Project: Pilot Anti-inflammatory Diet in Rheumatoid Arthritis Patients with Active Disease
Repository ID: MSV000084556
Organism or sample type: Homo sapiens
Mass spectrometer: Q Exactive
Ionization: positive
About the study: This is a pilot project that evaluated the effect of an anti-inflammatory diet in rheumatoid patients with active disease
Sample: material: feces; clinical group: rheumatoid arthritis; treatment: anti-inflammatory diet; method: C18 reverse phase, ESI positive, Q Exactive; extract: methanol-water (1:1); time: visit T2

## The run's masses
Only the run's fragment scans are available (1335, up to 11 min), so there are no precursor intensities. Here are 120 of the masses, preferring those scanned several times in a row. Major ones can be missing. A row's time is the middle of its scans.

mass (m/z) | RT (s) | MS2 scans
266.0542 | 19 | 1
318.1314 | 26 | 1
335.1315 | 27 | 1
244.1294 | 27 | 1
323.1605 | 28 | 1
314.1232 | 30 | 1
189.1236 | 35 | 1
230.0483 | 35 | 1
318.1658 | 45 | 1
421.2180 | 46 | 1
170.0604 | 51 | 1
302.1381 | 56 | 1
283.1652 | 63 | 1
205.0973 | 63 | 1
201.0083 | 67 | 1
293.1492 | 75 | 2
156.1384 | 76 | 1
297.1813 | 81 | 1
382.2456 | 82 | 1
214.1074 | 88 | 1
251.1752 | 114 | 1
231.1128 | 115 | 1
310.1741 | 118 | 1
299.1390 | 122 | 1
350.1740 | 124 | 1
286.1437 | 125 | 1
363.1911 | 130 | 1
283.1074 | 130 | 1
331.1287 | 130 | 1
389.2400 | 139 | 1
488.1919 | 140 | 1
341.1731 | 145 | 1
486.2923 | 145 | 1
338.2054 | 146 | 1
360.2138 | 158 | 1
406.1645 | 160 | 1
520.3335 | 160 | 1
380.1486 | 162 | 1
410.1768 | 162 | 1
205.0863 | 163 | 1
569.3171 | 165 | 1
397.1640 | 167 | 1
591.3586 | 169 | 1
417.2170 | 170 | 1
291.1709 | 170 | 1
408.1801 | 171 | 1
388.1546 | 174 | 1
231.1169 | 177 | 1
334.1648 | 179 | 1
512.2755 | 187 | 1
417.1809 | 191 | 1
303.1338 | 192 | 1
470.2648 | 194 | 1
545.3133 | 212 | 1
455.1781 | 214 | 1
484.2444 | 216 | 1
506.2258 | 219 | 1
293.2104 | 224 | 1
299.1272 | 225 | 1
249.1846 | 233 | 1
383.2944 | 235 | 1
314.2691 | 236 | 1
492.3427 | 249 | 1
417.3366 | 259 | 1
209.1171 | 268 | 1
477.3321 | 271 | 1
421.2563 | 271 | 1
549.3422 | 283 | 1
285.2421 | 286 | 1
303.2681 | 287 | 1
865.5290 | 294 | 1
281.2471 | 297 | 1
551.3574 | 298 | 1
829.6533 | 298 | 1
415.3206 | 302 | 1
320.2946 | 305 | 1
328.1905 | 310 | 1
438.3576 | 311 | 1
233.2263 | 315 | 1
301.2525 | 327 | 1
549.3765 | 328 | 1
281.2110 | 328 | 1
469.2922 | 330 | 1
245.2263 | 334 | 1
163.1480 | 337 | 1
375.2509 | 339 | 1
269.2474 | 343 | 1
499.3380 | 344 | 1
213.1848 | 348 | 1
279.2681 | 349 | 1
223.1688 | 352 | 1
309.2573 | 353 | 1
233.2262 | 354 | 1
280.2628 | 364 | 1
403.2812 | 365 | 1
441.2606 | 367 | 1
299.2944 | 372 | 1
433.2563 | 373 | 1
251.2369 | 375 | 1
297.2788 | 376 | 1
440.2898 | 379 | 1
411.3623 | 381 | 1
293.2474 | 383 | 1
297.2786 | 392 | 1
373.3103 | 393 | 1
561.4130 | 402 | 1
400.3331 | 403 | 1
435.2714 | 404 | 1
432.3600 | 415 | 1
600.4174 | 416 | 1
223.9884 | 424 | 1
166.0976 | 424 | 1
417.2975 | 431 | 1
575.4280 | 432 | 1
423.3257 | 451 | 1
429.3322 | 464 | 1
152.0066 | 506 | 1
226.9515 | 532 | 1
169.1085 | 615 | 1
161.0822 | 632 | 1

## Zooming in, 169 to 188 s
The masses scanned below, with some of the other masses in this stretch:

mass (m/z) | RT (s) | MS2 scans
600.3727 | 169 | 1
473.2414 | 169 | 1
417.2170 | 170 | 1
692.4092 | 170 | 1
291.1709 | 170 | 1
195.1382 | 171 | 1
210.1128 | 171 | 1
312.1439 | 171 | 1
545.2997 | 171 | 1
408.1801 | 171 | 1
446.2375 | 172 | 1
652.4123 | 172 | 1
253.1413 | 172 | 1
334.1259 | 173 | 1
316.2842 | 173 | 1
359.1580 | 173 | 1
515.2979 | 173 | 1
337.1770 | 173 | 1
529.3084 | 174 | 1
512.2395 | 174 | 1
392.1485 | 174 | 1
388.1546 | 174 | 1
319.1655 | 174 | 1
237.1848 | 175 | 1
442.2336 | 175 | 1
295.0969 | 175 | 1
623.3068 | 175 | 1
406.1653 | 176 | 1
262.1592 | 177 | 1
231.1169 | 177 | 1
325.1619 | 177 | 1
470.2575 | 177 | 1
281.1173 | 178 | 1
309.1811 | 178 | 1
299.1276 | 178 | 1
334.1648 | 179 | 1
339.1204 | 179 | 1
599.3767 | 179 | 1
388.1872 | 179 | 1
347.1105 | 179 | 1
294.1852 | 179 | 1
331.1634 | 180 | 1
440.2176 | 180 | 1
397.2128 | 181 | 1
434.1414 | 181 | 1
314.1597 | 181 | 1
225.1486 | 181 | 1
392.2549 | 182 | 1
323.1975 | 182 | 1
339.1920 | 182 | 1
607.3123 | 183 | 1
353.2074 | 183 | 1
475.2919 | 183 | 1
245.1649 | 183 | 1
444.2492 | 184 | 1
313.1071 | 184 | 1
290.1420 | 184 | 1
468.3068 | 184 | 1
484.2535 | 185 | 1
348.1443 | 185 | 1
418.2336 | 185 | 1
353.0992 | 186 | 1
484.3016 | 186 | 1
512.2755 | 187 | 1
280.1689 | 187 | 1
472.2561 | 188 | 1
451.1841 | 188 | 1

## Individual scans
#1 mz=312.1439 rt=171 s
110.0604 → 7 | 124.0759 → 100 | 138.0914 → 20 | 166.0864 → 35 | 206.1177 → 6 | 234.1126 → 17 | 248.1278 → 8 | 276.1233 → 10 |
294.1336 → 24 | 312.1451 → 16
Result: The ion is C15H22NO6+. Confidence 0.99.
Peaks:
  110.0604: C6H8NO+
  124.0759: C7H10NO+
  138.0914: C8H12NO+
  166.0864: C9H12NO2+
  206.1177: C12H16NO2+
  234.1126: C13H16NO3+ (loss of C2H6O3)
  248.1278: C14H18NO3+ (loss of CH2O2 + H2O)
  276.1233: C15H18NO4+ (loss of 2 H2O)
  294.1336: C15H20NO5+ (loss of H2O)
  312.1451: C15H22NO6+ precursor

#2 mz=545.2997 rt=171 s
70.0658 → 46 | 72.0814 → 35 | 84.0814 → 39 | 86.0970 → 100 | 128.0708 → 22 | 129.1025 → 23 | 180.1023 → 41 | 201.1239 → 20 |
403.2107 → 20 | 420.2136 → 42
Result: Small ions: 129.1025 C6H13N2O+, 128.0708 C6H10NO2+, 86.0970 C5H12N+, 84.0814 C5H10N+, 72.0814 C4H10N+, 70.0658 C4H8N+. Often a marker: 86.0970 (leucine or isoleucine immonium), 84.0814 (lysine or pipecolate immonium), 70.0658 (proline immonium); isomers are possible.

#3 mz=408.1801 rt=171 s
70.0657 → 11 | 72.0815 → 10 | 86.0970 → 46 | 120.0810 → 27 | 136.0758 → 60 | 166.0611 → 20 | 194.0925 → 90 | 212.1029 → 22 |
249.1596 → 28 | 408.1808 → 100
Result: Small ions: 136.0758 C8H10NO+, 120.0810 C8H10N+, 86.0970 C5H12N+, 72.0815 C4H10N+, 70.0657 C4H8N+. Often a marker: 136.0758 (tyrosine immonium), 120.0810 (phenylalanine immonium), 86.0970 (leucine or isoleucine immonium); isomers are possible. Tentative formulas, best first: C16H30N3O7S+, score 0.23.

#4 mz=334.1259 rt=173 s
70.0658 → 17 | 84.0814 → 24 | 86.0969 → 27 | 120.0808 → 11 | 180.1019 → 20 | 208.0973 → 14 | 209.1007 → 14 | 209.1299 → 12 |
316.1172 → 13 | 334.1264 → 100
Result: The ion is C15H21NNaO6+. This ion alone may not settle the call. Confidence 0.97.
Peaks:
  70.0658: C4H8N+
  84.0814: C5H10N+
  86.0969: C5H12N+
  120.0808: C8H10N+
  180.1019: C10H14NO2+
  208.0973: C11H14NO3+
  316.1172: C15H19NNaO5+ (loss of H2O)
  334.1264: C15H21NNaO6+ precursor

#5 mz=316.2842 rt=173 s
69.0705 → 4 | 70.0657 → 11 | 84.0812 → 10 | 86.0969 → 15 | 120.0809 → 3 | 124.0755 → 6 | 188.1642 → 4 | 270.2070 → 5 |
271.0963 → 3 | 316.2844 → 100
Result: The ion is C18H38NO3+. Confidence 0.97.
Peaks:
  69.0705: C5H9+
  70.0657: C4H8N+
  84.0812: C5H10N+
  86.0969: C5H12N+
  120.0809: C8H10N+
  124.0755: C7H10NO+
  188.1642: C10H22NO2+
  316.2844: C18H38NO3+ precursor

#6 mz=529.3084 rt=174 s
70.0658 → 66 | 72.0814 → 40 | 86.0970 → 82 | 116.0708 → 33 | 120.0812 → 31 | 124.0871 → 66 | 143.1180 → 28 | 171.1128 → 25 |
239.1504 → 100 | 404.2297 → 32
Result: Small ions: 143.1180 C7H15N2O+, 124.0871 C6H10N3+, 120.0812 C8H10N+, 116.0708 C5H10NO2+, 86.0970 C5H12N+, 72.0814 C4H10N+, 70.0658 C4H8N+. Often a marker: 120.0812 (phenylalanine immonium), 86.0970 (leucine or isoleucine immonium), 70.0658 (proline immonium); isomers are possible.

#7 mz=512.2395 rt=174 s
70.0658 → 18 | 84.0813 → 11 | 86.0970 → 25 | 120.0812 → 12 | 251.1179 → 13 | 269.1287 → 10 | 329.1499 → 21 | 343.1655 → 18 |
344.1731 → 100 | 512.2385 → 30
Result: Small ions: 120.0812 C8H10N+, 86.0970 C5H12N+, 84.0813 C5H10N+, 70.0658 C4H8N+. Often a marker: 70.0658 (proline immonium); isomers are possible. Tentative formulas, best first: C27H34N3O7+, score 0.20.

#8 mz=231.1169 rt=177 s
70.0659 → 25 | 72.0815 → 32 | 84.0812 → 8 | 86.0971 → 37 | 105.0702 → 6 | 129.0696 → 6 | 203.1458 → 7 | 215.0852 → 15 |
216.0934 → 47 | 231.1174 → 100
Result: Small ions: 86.0971 C5H12N+, 84.0812 C5H10N+, 72.0815 C4H10N+, 70.0659 C4H8N+. Often a marker: 86.0971 (leucine or isoleucine immonium), 84.0812 (lysine or pipecolate immonium), 70.0659 (proline immonium); isomers are possible. Tentative formulas, best first: C10H19N2O2S+, score 0.31.

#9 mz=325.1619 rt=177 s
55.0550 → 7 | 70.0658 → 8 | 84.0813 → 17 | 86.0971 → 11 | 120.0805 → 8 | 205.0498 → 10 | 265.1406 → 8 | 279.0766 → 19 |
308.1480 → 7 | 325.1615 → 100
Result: Precursor loses C2H4O2 to 265.1406. Small ions: 120.0805 C8H10N+, 86.0971 C5H12N+, 84.0813 C5H10N+, 70.0658 C4H8N+, 55.0550 C4H7+. Often a marker: 120.0805 (phenylalanine immonium), 86.0971 (leucine or isoleucine immonium), 84.0813 (lysine or pipecolate immonium); isomers are possible.

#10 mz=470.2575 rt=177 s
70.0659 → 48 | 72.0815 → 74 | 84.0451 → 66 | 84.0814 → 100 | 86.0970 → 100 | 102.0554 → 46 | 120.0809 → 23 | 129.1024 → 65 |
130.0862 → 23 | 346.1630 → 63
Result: Small ions: 129.1024 C6H13N2O+, 120.0809 C8H10N+, 102.0554 C4H8NO2+, 86.0970 C5H12N+, 84.0814 C5H10N+, 84.0451 C4H6NO+, 72.0815 C4H10N+, 70.0659 C4H8N+. Often a marker: 120.0809 (phenylalanine immonium), 86.0970 (leucine or isoleucine immonium), 84.0814 (lysine or pipecolate immonium); isomers are possible.

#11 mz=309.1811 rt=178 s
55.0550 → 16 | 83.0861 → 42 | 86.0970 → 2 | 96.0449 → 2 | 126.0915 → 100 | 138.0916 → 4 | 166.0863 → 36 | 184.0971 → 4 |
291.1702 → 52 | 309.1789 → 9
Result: Ion formula probably C16H25N2O4+. This scan alone may not settle the call. Confidence 0.87.
Peaks:
  55.0550: C4H7+
  83.0861: C6H11+
  126.0915: C7H12NO+
  166.0863: C9H12NO2+
  184.0971: C9H14NO3+
  291.1702: C16H23N2O3+ (loss of H2O)
  309.1789: C16H25N2O4+ precursor

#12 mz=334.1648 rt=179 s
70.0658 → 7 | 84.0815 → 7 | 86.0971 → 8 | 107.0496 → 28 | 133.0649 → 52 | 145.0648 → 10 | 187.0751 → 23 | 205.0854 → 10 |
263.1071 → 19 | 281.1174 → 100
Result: C18H24NO5+; most likely C18H20O5 as [M+NH4]+. No structure assigned. Confidence 0.97.
Peaks:
  107.0496: C7H7O+
  133.0649: C9H9O+
  145.0648: C10H9O+
  187.0751: C12H11O2+
  205.0854: C12H13O3+
  263.1071: C18H15O2+
  281.1174: C18H17O3+ (loss of 2 H2O + NH3)

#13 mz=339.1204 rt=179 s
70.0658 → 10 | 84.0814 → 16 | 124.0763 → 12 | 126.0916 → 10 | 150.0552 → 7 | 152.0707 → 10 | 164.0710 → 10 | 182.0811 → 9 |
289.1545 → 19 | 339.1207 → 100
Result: Elutes with scan 12, and the two masses fit one molecule, C18H20O5, as [M+NH4]+ there and [M+Na]+ here. Going by this scan only: Small ions: 152.0707 C8H10NO2+, 126.0916 C7H12NO+, 124.0763 C7H10NO+, 84.0814 C5H10N+, 70.0658 C4H8N+. Often a marker: 84.0814 (lysine or pipecolate immonium), 70.0658 (proline immonium); isomers are possible.

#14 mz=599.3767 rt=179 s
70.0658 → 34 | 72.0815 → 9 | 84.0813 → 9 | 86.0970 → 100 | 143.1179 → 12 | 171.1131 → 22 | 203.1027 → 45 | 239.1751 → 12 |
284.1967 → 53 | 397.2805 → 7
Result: C28H51N6O8+; most likely C28H50N6O8 as [M+H]+. No structure assigned. Confidence 0.97. Likely class: Polypeptides.
Peaks:
  70.0658: C4H8N+
  72.0815: C4H10N+
  84.0813: C5H10N+
  86.0970: C5H12N+
  143.1179: C7H15N2O+
  171.1131: C8H15N2O2+
  203.1027: C8H15N2O4+
  239.1751: C13H23N2O2+
  284.1967: C14H26N3O3+

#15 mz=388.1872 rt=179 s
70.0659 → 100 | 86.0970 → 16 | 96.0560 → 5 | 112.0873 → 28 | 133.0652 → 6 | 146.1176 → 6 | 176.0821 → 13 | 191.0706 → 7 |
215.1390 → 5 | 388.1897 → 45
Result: Tentative formulas, best first: C20H26N3O5+, score 0.51. Top candidate: [M+H]+ of C20H25N3O5. Under C20H26N3O5+: assigned product ions: 215.1390 C10H19N2O3+, 191.0706 C11H11O3+, 176.0821 C9H10N3O+, 146.1176 C7H16NO2+, 133.0652 C9H9O+, 112.0873 C5H10N3+, 96.0560 C4H6N3+, 86.0970 C5H12N+, 70.0659 C4H8N+.

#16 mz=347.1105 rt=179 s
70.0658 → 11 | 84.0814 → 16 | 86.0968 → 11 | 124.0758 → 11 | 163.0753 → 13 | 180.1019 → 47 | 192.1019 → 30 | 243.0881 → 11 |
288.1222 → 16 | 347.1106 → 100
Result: Small ions: 124.0758 C7H10NO+, 86.0968 C5H12N+, 84.0814 C5H10N+, 70.0658 C4H8N+. Often a marker: 86.0968 (leucine or isoleucine immonium), 84.0814 (lysine or pipecolate immonium), 70.0658 (proline immonium); isomers are possible.

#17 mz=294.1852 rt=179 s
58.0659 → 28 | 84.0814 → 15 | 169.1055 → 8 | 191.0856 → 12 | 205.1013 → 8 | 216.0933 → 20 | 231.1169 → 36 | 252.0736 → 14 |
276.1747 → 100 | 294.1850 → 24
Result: Likely E-10-Hydroxyamitriptyline, CN(C)CCC=C1c2ccccc2CC(O)c2ccccc21 (C20H23NO, [M+H]+). Confidence 0.71. Likely class: Dibenzocycloheptenes.
Peaks:
  58.0659: C3H8N+ dimethyliminium
  84.0814: C5H10N+
  191.0856: C15H11+
  205.1013: C16H13+ (loss of C4H11NO)
  216.0933: C17H12+•
  231.1169: C18H15+
  276.1747: C20H22N+ (loss of H2O)
  294.1850: C20H24NO+ precursor
Ranked candidates for C20H23NO [M+H]+:
  E-10-Hydroxyamitriptyline, CN(C)CCC=C1c2ccccc2CC(O)c2ccccc21: 0.71
  CN(C)CCCC1(O)c2ccccc2C=Cc2ccccc21: 0.05
  something else: 0.24

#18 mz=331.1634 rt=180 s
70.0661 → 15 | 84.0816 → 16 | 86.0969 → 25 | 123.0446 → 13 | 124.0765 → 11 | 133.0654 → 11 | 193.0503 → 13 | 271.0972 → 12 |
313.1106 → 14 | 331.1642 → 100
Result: Small ions: 124.0765 C7H10NO+, 123.0446 C7H7O2+, 86.0969 C5H12N+, 84.0816 C5H10N+. Often a marker: 86.0969 (leucine or isoleucine immonium), 84.0816 (lysine or pipecolate immonium); isomers are possible.

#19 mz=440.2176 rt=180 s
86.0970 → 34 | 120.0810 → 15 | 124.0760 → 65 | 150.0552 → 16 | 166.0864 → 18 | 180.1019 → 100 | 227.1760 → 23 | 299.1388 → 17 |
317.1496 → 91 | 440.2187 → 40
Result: Tentative formulas, best first: C24H30N3O5+, score 0.72. Top candidate: [M+H]+ of C24H29N3O5. Under C24H30N3O5+: assigned product ions: 317.1496 C17H21N2O4+, 299.1388 C17H19N2O3+, 227.1760 C12H23N2O2+, 180.1019 C10H14NO2+, 166.0864 C9H12NO2+, 150.0552 C8H8NO2+, 124.0760 C7H10NO+, 120.0810 C8H10N+, 86.0970 C5H12N+.

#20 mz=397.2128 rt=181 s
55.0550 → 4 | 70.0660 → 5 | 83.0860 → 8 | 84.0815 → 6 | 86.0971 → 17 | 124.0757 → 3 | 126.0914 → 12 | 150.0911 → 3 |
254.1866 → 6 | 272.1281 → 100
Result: Ion formula probably C23H29N2O4+. Confidence 0.67.
Peaks:
  70.0660: C4H8N+
  83.0860: C6H11+
  84.0815: C5H10N+
  86.0971: C5H12N+
  126.0914: C7H12NO+
  272.1281: C16H18NO3+

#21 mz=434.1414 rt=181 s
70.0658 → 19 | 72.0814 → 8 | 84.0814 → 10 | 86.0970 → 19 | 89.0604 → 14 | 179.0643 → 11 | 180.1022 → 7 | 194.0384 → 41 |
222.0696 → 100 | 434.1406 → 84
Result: Small ions: 89.0604 C4H9O2+, 86.0970 C5H12N+, 84.0814 C5H10N+, 72.0814 C4H10N+, 70.0658 C4H8N+. Often a marker: 86.0970 (leucine or isoleucine immonium), 70.0658 (proline immonium); isomers are possible. Tentative formulas, best first: C17H28N3O6S2+, score 0.41.

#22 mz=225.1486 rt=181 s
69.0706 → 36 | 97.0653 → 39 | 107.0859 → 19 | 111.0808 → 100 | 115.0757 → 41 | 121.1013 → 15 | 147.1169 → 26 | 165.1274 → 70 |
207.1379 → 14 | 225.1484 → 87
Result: The ion is C13H21O3+. Confidence 0.99.
Peaks:
  69.0706: C5H9+
  97.0653: C6H9O+
  107.0859: C8H11+
  111.0808: C7H11O+
  115.0757: C6H11O2+
  121.1013: C9H13+
  147.1169: C11H15+ (loss of C2H6O3)
  165.1274: C11H17O+ (loss of C2H4O2)
  207.1379: C13H19O2+ (loss of H2O)
  225.1484: C13H21O3+ precursor

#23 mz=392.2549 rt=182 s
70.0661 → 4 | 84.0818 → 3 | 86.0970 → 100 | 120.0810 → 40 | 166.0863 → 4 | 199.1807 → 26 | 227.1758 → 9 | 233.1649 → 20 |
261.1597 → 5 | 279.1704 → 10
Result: Tentatively Leu-Leu-Phe, CC(C)CC(N)C(=O)NC(CC(C)C)C(=O)NC(Cc1ccccc1)C(=O)O or a related isomer (C21H33N3O4, [M+H]+). Confidence 0.52.
Peaks:
  86.0970: C5H12N+
  120.0810: C8H10N+
  166.0863: C9H12NO2+
  199.1807: C11H23N2O+
  227.1758: C12H23N2O2+
  233.1649: C14H21N2O+
  261.1597: C15H21N2O2+
  279.1704: C15H23N2O3+
Ranked candidates for C21H33N3O4 [M+H]+:
  Leu-Leu-Phe, CC(C)CC(N)C(=O)NC(CC(C)C)C(=O)NC(Cc1ccccc1)C(=O)O: 0.21
  Ile-Leu-Phe, CCC(C)C(N)C(=O)NC(CC(C)C)C(=O)NC(Cc1ccccc1)C(=O)O: 0.05
  Leu-Ile-Phe, CCC(C)C(NC(=O)C(N)CC(C)C)C(=O)NC(Cc1ccccc1)C(=O)O: 0.05
  Ile-Ile-Phe, CCC(C)C(N)C(=O)NC(C(=O)NC(Cc1ccccc1)C(=O)O)C(C)CC: 0.04
  something else: 0.65

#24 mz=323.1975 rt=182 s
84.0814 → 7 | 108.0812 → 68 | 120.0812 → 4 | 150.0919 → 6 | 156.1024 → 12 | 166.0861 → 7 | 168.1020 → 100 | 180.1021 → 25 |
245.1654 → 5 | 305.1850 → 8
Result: Ion formula probably C17H27N2O4+. Confidence 0.64.
Peaks:
  84.0814: C5H10N+
  108.0812: C7H10N+
  150.0919: C9H12NO+
  156.1024: C8H14NO2+
  166.0861: C9H12NO2+
  168.1020: C9H14NO2+
  180.1021: C10H14NO2+
  245.1654: C15H21N2O+ (loss of C2H6O3)

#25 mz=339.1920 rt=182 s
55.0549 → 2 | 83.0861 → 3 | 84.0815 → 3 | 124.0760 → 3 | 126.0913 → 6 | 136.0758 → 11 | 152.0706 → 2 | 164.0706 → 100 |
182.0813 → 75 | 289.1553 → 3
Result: Small ions: 136.0758 C8H10NO+, 126.0913 C7H12NO+. Tentative formulas, best first: C17H27N2O5+, score 0.50.

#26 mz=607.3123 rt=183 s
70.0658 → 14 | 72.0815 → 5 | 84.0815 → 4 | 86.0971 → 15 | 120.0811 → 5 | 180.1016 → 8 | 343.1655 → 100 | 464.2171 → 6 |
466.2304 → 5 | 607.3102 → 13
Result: C33H43N4O7+; most likely C33H42N4O7 as [M+H]+. No structure assigned. This scan alone may not settle the call. Confidence 0.78.
Peaks:
  70.0658: C4H8N+
  72.0815: C4H10N+
  84.0815: C5H10N+
  86.0971: C5H12N+
  120.0811: C8H10N+
  180.1016: C10H14NO2+
  343.1655: C19H23N2O4+
  464.2171: C26H30N3O5+
  607.3102: C33H43N4O7+ precursor

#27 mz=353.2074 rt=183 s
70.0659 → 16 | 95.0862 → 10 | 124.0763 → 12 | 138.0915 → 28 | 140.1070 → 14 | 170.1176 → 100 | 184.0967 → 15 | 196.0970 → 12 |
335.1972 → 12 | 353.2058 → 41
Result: Ion formula probably C18H29N2O5+. This scan alone may not settle the call. Confidence 0.81.
Peaks:
  70.0659: C4H8N+
  95.0862: C7H11+
  124.0763: C7H10NO+
  138.0915: C8H12NO+
  140.1070: C8H14NO+
  170.1176: C9H16NO2+
  184.0967: C9H14NO3+
  196.0970: C10H14NO3+
  335.1972: C18H27N2O4+ (loss of H2O)
  353.2058: C18H29N2O5+ precursor

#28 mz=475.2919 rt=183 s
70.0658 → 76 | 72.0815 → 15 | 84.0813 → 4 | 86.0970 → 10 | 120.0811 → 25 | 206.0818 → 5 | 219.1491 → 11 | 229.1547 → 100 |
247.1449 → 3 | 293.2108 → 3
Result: C25H39N4O5+; most likely C25H38N4O5 as [M+H]+. No structure assigned. Confidence 0.98. Likely class: Polypeptides.
Peaks:
  70.0658: C4H8N+
  72.0815: C4H10N+
  84.0813: C5H10N+
  86.0970: C5H12N+
  120.0811: C8H10N+
  206.0818: C11H12NO3+
  219.1491: C13H19N2O+
  229.1547: C11H21N2O3+
Ranked candidates for C25H38N4O5 [M+H]+:
  CCC(C)C(NC(=O)C1CCCN1C(=O)C(Cc1ccccc1)NC(=O)C(N)C(C)C)C(=O)O (in silico): 0.08
  CC(C)CC(NC(=O)C1CCCN1C(=O)C(Cc1ccccc1)NC(=O)C(N)C(C)C)C(=O)O (in silico): 0.07
  something else: 0.85

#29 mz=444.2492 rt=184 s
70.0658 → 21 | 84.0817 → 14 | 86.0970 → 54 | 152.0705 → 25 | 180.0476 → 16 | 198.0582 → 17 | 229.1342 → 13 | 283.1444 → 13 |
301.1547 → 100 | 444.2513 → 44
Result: Ion formula probably C24H34N3O5+. Confidence 0.82.
Peaks:
  70.0658: C4H8N+
  84.0817: C5H10N+
  86.0970: C5H12N+
  152.0705: C8H10NO2+
  229.1342: C14H17N2O+
  283.1444: C17H19N2O2+
  301.1547: C17H21N2O3+
  444.2513: C24H34N3O5+ precursor

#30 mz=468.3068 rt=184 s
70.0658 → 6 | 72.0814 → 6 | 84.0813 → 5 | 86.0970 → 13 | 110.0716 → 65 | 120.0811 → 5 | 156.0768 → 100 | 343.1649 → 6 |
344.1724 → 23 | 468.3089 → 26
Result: C24H42N3O6+; most likely C24H41N3O6 as [M+H]+. No structure assigned. This scan alone may not settle the call. Confidence 0.72.
Peaks:
  70.0658: C4H8N+
  72.0814: C4H10N+
  84.0813: C5H10N+
  86.0970: C5H12N+
  110.0716: C5H8N3+
  120.0811: C8H10N+
  156.0768: C6H10N3O2+
  468.3089: C24H42N3O6+ precursor

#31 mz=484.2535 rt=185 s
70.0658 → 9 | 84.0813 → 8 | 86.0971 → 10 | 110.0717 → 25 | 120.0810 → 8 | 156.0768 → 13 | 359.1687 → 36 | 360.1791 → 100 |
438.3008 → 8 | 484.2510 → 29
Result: Small ions: 156.0768 C6H10N3O2+, 120.0810 C8H10N+, 110.0717 C5H8N3+, 86.0971 C5H12N+, 84.0813 C5H10N+, 70.0658 C4H8N+. Often a marker: 110.0717 (histidine immonium); isomers are possible.

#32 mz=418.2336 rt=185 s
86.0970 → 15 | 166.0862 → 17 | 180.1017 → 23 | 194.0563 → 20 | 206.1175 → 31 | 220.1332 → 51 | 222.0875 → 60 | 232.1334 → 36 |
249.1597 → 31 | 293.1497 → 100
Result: Ion formula probably C22H32N3O5+. Confidence 0.56.
Peaks:
  86.0970: C5H12N+
  166.0862: C9H12NO2+
  180.1017: C10H14NO2+
  194.0563: C8H8N3O3+
  206.1175: C12H16NO2+
  220.1332: C13H18NO2+
  222.0875: C10H12N3O3+
  232.1334: C14H18NO2+
  249.1597: C14H21N2O2+
  293.1497: C15H21N2O4+

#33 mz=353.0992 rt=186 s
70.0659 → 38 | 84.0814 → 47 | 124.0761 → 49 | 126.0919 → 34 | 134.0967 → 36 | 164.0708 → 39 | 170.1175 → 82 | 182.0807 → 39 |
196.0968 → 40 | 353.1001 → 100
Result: Small ions: 134.0967 C9H12N+, 126.0919 C7H12NO+, 124.0761 C7H10NO+, 84.0814 C5H10N+, 70.0659 C4H8N+. Often a marker: 84.0814 (lysine or pipecolate immonium), 70.0659 (proline immonium); isomers are possible. Tentative formulas, best first: C16H21N2O3S2+, score 0.09.

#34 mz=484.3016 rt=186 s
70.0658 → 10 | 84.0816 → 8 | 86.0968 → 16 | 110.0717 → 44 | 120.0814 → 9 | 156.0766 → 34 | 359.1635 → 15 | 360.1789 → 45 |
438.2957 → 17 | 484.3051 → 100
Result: Ion formula probably C24H42N3O7+. Confidence 0.55.
Peaks:
  70.0658: C4H8N+
  84.0816: C5H10N+
  86.0968: C5H12N+
  110.0717: C5H8N3+
  120.0814: C8H10N+
  156.0766: C6H10N3O2+
  438.2957: C23H40N3O5+ (loss of CH2O2)
  484.3051: C24H42N3O7+ precursor

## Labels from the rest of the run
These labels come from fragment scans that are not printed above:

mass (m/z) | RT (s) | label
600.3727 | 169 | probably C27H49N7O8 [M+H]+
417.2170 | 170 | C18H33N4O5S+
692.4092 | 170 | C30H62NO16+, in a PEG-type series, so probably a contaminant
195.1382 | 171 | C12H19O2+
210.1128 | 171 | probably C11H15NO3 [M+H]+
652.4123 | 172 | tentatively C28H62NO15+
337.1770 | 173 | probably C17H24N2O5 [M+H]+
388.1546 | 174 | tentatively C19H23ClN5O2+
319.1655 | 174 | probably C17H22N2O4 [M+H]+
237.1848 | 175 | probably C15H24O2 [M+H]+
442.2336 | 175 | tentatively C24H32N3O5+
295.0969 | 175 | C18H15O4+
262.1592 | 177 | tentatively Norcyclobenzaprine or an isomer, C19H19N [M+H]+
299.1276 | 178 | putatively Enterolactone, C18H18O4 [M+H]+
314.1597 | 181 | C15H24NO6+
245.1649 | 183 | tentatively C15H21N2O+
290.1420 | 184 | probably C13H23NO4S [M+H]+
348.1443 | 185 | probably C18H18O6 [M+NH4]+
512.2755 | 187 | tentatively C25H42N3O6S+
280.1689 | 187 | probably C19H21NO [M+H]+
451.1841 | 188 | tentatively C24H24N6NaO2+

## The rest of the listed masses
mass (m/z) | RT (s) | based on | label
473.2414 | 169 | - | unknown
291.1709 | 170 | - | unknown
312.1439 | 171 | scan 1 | C15H22NO6+
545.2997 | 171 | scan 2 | unknown
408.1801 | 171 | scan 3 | unknown
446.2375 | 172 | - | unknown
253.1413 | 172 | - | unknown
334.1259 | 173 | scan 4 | probably C15H21NNaO6+
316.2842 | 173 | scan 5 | C18H38NO3+
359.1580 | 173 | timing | probably [M+Na]+ of the molecule that gives 337.1770 (C17H24N2O5)
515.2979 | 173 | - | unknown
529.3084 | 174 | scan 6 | unknown
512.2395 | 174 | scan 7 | unknown
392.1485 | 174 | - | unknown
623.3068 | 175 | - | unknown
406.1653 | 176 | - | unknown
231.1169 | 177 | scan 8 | unknown
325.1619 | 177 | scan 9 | unknown
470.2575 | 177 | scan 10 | unknown
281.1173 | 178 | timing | probably [M+H-H2O]+ of the molecule that gives 299.1276 (putatively Enterolactone)
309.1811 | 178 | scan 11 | tentatively C16H25N2O4+
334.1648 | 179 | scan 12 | probably C18H20O5 [M+NH4]+
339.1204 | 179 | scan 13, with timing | probably [M+Na]+ of the molecule that gives 334.1648 (C18H20O5)
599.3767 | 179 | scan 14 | probably C28H50N6O8 [M+H]+
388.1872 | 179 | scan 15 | unknown
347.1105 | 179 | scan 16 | unknown
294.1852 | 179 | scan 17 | likely E-10-Hydroxyamitriptyline, C20H23NO [M+H]+
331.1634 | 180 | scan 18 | unknown
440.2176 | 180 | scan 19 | unknown
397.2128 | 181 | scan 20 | tentatively C23H29N2O4+
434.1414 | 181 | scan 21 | unknown
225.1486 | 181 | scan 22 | C13H21O3+
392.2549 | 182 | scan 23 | tentatively Leu-Leu-Phe or an isomer, C21H33N3O4 [M+H]+
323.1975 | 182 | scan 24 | tentatively C17H27N2O4+
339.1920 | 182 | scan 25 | unknown
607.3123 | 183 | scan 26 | probably C33H42N4O7 [M+H]+
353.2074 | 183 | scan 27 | tentatively C18H29N2O5+
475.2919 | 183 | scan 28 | probably C25H38N4O5 [M+H]+
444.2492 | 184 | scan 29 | tentatively C24H34N3O5+
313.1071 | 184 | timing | probably [M+H-H2O]+ of the molecule that gives 348.1443 (C18H18O6)
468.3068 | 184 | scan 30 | probably C24H41N3O6 [M+H]+
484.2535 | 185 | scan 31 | unknown
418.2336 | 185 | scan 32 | tentatively C22H32N3O5+
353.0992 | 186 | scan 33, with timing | probably [M+Na]+ of the molecule that gives 348.1443 (C18H18O6)
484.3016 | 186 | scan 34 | tentatively C24H42N3O7+
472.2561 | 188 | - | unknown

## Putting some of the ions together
- At 173 s, 2 masses probably come from one molecule, C17H24N2O5: 337.1770 [M+H]+ and 359.1580 [M+Na]+.
- At 178 s, 2 masses probably come from one molecule, putatively Enterolactone (C18H18O4): 299.1276 [M+H]+ and 281.1173 [M+H-H2O]+.
- At 179 s, 2 masses probably come from one molecule, C18H20O5: 334.1648 [M+NH4]+ and 339.1204 [M+Na]+.
- At 185 s, 3 masses probably come from one molecule, C18H18O6: 348.1443 [M+NH4]+, 353.0992 [M+Na]+ and 313.1071 [M+H-H2O]+.